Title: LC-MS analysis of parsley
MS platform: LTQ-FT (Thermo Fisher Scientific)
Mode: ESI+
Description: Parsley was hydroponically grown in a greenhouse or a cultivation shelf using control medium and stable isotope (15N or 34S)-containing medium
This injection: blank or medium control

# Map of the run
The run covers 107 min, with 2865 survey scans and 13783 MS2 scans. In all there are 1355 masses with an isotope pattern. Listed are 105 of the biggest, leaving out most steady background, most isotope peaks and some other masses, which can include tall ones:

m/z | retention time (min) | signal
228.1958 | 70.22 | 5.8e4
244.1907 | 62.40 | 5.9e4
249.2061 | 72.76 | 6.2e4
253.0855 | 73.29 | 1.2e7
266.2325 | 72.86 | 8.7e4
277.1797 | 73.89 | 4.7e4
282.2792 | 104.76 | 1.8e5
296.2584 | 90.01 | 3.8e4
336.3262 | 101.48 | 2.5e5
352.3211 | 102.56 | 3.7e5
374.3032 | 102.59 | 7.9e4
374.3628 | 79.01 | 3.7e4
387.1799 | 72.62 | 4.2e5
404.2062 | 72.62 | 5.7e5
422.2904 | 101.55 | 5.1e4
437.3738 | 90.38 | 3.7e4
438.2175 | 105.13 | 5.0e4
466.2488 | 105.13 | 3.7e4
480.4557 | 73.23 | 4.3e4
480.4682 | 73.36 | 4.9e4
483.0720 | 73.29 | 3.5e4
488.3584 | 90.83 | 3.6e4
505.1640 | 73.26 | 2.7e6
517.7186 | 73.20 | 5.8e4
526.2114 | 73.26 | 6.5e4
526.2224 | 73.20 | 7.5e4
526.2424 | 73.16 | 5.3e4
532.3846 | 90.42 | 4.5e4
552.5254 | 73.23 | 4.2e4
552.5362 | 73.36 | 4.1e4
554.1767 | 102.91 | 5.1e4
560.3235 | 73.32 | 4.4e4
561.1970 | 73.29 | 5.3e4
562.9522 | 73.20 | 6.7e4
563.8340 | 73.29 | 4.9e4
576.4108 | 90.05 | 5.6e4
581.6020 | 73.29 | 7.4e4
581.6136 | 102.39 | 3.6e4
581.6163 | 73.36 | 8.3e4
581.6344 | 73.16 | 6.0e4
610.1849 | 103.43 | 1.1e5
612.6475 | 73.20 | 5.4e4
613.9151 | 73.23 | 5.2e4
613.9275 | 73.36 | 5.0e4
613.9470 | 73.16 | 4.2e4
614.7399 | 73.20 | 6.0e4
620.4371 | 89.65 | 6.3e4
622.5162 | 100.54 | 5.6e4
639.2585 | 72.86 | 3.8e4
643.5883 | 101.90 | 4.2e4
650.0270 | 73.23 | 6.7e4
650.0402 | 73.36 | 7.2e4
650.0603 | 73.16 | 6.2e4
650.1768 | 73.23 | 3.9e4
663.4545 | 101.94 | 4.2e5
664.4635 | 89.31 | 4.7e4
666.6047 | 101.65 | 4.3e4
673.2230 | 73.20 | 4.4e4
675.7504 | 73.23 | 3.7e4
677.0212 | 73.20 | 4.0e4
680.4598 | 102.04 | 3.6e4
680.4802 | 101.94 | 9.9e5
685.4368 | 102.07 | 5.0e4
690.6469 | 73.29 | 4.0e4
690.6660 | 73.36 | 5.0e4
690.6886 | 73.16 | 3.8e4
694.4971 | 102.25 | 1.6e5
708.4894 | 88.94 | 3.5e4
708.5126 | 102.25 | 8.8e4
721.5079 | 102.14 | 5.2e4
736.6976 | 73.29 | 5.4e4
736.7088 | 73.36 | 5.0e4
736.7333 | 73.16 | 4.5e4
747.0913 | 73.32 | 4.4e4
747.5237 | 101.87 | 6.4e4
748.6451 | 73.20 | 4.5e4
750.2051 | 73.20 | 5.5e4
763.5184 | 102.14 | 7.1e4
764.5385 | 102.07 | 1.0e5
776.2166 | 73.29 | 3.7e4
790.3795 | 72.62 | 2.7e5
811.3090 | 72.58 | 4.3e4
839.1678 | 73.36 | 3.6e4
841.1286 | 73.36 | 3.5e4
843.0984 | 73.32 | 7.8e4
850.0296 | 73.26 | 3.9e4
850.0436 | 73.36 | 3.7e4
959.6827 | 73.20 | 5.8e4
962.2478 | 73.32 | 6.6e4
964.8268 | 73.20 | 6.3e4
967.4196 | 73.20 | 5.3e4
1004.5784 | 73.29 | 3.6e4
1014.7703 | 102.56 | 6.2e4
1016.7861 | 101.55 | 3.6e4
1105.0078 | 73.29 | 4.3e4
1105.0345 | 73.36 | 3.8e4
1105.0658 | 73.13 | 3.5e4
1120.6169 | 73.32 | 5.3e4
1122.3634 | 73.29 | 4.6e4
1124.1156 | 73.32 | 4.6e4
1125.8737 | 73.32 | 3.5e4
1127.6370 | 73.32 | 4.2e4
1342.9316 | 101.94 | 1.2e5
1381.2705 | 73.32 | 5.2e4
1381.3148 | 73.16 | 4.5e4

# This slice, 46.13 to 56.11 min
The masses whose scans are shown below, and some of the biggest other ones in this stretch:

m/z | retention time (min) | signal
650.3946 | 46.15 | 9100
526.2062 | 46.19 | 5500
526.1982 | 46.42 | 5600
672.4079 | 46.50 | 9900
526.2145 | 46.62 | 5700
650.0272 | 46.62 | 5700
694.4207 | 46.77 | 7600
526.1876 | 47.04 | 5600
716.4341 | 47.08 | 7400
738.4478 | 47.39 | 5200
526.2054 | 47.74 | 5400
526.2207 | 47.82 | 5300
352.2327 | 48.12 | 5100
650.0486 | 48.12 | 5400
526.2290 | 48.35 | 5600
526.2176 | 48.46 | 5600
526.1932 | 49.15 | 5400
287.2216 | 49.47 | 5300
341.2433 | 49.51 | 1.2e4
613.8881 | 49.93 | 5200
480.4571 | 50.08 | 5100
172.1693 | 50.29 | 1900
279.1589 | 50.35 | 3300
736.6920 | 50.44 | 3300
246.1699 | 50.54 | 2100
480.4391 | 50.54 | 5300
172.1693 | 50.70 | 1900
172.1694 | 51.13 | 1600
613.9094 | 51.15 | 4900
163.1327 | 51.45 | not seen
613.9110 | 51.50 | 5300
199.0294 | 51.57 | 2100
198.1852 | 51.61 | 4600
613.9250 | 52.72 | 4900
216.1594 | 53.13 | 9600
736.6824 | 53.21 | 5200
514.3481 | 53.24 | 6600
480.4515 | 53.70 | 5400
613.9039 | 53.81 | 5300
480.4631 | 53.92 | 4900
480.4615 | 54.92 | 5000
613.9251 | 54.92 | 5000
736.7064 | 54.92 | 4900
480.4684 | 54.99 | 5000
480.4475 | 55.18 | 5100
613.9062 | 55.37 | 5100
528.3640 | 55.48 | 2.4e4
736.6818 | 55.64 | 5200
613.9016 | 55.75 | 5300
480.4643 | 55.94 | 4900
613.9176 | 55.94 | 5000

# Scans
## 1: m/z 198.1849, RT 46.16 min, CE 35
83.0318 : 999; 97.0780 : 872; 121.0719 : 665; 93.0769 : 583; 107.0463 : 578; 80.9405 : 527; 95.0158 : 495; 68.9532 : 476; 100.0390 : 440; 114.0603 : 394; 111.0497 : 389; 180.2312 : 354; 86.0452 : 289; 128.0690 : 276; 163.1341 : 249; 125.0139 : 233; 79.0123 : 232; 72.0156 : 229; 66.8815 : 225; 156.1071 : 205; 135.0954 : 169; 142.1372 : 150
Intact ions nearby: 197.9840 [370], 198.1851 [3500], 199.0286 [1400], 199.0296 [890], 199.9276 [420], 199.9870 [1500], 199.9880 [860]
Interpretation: Best ion formula, uncertain: C12H24NO+. Some main peaks are unassigned, so the spectrum may be mixed.

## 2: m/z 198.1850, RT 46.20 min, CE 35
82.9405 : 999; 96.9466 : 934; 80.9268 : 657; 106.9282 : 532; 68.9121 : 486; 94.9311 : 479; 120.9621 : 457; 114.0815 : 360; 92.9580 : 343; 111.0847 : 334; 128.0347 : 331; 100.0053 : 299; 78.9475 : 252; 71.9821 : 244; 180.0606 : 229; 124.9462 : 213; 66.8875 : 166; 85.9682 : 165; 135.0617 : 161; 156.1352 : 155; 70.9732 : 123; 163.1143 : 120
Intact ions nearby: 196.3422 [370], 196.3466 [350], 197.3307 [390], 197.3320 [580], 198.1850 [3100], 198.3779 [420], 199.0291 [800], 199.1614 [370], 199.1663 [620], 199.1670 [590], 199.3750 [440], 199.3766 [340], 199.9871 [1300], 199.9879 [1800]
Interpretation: Best ion formula, uncertain: C12H24NO+. Some main peaks are unassigned, so the spectrum may be mixed.

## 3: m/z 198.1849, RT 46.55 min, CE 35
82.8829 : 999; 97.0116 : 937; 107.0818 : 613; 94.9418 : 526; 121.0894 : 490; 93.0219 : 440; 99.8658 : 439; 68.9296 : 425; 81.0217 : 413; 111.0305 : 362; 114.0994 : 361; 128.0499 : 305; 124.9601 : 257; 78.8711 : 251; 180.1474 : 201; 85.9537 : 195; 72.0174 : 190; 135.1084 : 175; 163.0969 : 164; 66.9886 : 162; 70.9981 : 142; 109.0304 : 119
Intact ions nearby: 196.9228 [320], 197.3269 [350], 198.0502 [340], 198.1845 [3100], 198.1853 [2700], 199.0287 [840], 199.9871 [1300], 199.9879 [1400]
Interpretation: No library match. Formula: undetermined. The spectrum may be mixed.

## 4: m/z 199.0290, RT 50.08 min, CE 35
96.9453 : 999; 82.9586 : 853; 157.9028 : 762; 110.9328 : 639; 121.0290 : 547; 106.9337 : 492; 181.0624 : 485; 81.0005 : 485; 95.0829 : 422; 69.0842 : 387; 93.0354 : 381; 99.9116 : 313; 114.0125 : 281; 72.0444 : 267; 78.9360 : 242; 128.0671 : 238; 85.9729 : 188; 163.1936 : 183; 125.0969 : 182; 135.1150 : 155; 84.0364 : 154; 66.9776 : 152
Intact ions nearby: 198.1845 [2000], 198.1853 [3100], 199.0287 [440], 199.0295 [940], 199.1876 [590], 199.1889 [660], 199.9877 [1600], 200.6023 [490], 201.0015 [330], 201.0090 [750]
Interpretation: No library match. Formula: undetermined. The spectrum may be mixed.

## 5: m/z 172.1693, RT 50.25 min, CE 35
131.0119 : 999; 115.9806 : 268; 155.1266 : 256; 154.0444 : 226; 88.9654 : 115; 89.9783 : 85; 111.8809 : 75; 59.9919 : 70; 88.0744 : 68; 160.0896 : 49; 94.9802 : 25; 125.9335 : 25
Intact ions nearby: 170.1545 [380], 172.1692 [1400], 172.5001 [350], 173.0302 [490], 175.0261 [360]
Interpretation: Best ion formula, uncertain: C10H22NO+. Some main peaks are unassigned, so the spectrum may be mixed.

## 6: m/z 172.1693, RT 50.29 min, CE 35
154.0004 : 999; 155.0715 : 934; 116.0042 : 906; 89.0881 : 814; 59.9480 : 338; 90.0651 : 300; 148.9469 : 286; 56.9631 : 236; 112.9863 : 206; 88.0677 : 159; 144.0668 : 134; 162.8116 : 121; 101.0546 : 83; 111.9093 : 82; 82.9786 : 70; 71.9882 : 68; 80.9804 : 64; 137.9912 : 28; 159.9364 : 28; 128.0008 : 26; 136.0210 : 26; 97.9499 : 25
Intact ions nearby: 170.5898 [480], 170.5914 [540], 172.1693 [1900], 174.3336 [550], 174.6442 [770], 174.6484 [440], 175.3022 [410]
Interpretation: Best ion formula, uncertain: C10H22NO+. This scan alone may not settle the call. Some main peaks are unassigned, so the spectrum may be mixed.

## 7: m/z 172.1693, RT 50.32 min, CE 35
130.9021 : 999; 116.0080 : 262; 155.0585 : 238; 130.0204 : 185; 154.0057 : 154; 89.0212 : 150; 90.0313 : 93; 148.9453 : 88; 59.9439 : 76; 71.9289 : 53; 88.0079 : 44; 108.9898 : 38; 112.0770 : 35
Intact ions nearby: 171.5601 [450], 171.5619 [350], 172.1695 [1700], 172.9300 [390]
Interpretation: Best ion formula, uncertain: C10H22NO+. Some main peaks are unassigned, so the spectrum may be mixed.

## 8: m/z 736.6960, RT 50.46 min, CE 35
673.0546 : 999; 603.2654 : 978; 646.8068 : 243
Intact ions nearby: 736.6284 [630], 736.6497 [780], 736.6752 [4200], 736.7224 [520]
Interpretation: Best ion formula, uncertain: C50H90NO2+. Some main peaks are unassigned, so the spectrum may be mixed.

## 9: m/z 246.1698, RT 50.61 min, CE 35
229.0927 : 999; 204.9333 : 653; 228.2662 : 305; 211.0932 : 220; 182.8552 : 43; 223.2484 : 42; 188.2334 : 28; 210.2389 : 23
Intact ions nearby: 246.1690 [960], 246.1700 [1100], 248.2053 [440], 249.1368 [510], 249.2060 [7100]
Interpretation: Best ion formula, uncertain: C12H24NO4+. Some main peaks are unassigned, so the spectrum may be mixed.

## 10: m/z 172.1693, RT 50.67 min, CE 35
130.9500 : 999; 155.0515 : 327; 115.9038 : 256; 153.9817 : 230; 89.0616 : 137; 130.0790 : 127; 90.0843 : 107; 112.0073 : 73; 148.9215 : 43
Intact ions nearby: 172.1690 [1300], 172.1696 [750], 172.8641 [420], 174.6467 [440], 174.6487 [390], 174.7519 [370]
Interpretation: Best ion formula, uncertain: C10H22NO+. Some main peaks are unassigned, so the spectrum may be mixed.

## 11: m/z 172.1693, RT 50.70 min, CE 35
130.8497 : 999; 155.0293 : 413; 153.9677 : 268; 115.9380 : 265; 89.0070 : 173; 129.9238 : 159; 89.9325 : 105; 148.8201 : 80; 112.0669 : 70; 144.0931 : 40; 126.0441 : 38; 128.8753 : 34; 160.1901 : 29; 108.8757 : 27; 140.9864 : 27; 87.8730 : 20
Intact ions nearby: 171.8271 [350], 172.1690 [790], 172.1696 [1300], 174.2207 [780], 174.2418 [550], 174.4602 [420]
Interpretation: Best ion formula, uncertain: C10H22NO+. Some main peaks are unassigned, so the spectrum may be mixed.

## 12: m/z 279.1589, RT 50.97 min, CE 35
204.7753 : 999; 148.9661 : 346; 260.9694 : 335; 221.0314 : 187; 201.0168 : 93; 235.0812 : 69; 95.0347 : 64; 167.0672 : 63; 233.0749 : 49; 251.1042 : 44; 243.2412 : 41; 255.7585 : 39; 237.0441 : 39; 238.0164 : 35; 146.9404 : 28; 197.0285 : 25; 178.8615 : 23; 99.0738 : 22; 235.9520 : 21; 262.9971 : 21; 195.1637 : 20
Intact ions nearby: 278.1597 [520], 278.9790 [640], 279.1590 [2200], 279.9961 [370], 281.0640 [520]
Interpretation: Best ion formula, uncertain: C16H23O4+. Some main peaks are unassigned, so the spectrum may be mixed.

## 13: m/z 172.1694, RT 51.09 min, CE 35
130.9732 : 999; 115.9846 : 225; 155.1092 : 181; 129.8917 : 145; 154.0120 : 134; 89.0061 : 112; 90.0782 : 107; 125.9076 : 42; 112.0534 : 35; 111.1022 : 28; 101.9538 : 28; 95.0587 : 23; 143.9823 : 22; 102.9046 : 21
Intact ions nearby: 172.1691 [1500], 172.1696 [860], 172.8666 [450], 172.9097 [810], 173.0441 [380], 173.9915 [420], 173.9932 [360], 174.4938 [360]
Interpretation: Best ion formula, uncertain: C10H22NO+. Some main peaks are unassigned, so the spectrum may be mixed. The spectrum may be mixed.

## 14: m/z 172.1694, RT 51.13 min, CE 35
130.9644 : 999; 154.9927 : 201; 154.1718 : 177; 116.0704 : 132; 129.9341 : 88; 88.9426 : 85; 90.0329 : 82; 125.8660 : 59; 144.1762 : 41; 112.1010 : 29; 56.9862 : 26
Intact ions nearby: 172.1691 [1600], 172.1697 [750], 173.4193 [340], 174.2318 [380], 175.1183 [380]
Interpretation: Best ion formula, uncertain: C10H22NO+. This scan alone may not settle the call. Some main peaks are unassigned, so the spectrum may be mixed.

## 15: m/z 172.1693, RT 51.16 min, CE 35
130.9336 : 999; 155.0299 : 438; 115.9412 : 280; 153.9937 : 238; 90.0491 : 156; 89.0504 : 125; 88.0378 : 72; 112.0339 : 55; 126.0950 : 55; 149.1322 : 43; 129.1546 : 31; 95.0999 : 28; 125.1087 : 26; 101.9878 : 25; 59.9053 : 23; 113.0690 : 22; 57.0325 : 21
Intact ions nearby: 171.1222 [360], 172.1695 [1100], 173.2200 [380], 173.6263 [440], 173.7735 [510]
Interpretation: Best ion formula, uncertain: C10H22NO+. Some main peaks are unassigned, so the spectrum may be mixed.

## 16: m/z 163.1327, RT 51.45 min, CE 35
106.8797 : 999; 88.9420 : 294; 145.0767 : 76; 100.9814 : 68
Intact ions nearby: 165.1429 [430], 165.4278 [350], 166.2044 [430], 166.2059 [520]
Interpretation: Best ion formula, uncertain: C8H19O3+. Some main peaks are unassigned, so the spectrum may be mixed.

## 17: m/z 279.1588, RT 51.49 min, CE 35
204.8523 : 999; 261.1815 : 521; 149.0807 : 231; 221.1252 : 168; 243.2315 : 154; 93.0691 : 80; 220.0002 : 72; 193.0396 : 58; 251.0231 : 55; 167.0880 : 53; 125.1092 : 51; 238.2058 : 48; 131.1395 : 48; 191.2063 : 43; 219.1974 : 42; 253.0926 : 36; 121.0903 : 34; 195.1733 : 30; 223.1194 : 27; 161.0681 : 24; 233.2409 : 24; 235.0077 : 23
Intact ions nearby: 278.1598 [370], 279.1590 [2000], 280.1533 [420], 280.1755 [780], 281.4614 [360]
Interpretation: Best ion formula, uncertain: C16H23O4+. Some main peaks are unassigned, so the spectrum may be mixed.

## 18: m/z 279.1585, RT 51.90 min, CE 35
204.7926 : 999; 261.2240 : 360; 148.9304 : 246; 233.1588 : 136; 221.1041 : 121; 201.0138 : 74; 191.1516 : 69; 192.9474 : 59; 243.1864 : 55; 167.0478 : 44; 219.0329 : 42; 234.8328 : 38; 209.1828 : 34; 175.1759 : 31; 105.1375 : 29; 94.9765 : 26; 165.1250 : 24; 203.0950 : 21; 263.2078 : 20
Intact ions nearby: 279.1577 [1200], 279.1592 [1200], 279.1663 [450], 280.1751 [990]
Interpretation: Best ion formula, uncertain: C16H23O4+. The call may need more than this one scan. Some main peaks are unassigned, so the spectrum may be mixed. The spectrum may be mixed.

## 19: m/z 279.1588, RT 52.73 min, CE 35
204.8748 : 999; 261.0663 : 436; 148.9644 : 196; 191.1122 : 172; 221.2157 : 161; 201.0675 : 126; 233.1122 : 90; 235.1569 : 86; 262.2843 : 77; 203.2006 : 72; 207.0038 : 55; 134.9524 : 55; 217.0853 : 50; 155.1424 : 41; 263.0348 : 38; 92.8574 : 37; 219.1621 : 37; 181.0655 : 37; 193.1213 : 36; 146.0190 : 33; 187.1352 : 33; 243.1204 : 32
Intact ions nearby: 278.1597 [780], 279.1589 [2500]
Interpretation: Best ion formula, uncertain: C16H23O4+. Some main peaks are unassigned, so the spectrum may be mixed.

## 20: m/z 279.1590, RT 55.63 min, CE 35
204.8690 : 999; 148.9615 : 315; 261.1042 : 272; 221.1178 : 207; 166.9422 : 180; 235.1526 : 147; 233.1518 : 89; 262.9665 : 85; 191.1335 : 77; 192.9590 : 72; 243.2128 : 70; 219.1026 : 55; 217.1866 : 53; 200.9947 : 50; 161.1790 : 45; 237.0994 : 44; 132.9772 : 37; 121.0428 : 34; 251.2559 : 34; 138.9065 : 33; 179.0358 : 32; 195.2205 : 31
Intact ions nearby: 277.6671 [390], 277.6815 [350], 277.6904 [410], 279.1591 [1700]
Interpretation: Best ion formula, uncertain: C16H23O4+. Some main peaks are unassigned, so the spectrum may be mixed.

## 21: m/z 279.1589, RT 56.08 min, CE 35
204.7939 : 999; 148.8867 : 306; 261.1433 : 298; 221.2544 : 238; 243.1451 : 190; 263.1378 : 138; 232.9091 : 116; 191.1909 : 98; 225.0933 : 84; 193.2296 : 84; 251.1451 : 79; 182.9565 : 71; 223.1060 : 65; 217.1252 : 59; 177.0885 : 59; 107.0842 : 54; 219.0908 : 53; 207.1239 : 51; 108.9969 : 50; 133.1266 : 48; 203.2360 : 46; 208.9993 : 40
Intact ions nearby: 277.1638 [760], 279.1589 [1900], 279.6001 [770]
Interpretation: Best ion formula, uncertain: C16H23O4+. The call may need more than this one scan. Some main peaks are unassigned, so the spectrum may be mixed.

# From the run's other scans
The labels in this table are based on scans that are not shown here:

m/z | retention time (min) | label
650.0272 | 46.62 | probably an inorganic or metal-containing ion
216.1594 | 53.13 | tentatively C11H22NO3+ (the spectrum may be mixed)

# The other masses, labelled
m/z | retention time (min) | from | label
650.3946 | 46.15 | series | probably a PEG-type polymer or detergent, one of a series 44.026 Da apart in neutral mass
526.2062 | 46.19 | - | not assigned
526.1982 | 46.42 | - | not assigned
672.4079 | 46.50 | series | probably a PEG-type polymer or detergent, one of a series 44.026 Da apart in neutral mass
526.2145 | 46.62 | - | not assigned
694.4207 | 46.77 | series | probably a PEG-type polymer or detergent, one of a series 44.026 Da apart in neutral mass
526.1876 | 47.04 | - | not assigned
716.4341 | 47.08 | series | probably a PEG-type polymer or detergent, one of a series 44.026 Da apart in neutral mass
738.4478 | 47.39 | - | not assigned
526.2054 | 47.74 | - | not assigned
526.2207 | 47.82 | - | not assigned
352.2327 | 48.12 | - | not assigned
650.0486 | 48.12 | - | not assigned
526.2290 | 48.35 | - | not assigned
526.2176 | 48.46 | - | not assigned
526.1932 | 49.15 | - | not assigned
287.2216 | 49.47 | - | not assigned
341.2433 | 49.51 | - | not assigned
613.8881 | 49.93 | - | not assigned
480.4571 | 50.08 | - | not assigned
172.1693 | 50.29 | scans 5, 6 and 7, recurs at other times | tentatively C10H22NO+ (the spectrum may be mixed) (perhaps background, or a peak's tail)
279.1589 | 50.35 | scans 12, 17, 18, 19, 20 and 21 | tentatively C16H23O4+ (the spectrum may be mixed)
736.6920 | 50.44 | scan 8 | tentatively C50H90NO2+ (the spectrum may be mixed)
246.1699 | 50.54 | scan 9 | tentatively C12H24NO4+ (the spectrum may be mixed)
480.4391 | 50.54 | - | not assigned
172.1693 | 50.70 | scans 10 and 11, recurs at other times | tentatively C10H22NO+ (the spectrum may be mixed) (perhaps background, or a peak's tail)
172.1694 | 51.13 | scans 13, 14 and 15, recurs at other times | tentatively C10H22NO+ (the spectrum may be mixed) (perhaps background, or a peak's tail)
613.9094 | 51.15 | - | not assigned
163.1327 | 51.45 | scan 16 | tentatively C8H19O3+ (the spectrum may be mixed) (not in the survey scan, so doubtful)
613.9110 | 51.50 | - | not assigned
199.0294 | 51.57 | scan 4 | not assigned
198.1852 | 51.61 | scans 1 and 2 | tentatively C12H24NO+ (the spectrum may be mixed)
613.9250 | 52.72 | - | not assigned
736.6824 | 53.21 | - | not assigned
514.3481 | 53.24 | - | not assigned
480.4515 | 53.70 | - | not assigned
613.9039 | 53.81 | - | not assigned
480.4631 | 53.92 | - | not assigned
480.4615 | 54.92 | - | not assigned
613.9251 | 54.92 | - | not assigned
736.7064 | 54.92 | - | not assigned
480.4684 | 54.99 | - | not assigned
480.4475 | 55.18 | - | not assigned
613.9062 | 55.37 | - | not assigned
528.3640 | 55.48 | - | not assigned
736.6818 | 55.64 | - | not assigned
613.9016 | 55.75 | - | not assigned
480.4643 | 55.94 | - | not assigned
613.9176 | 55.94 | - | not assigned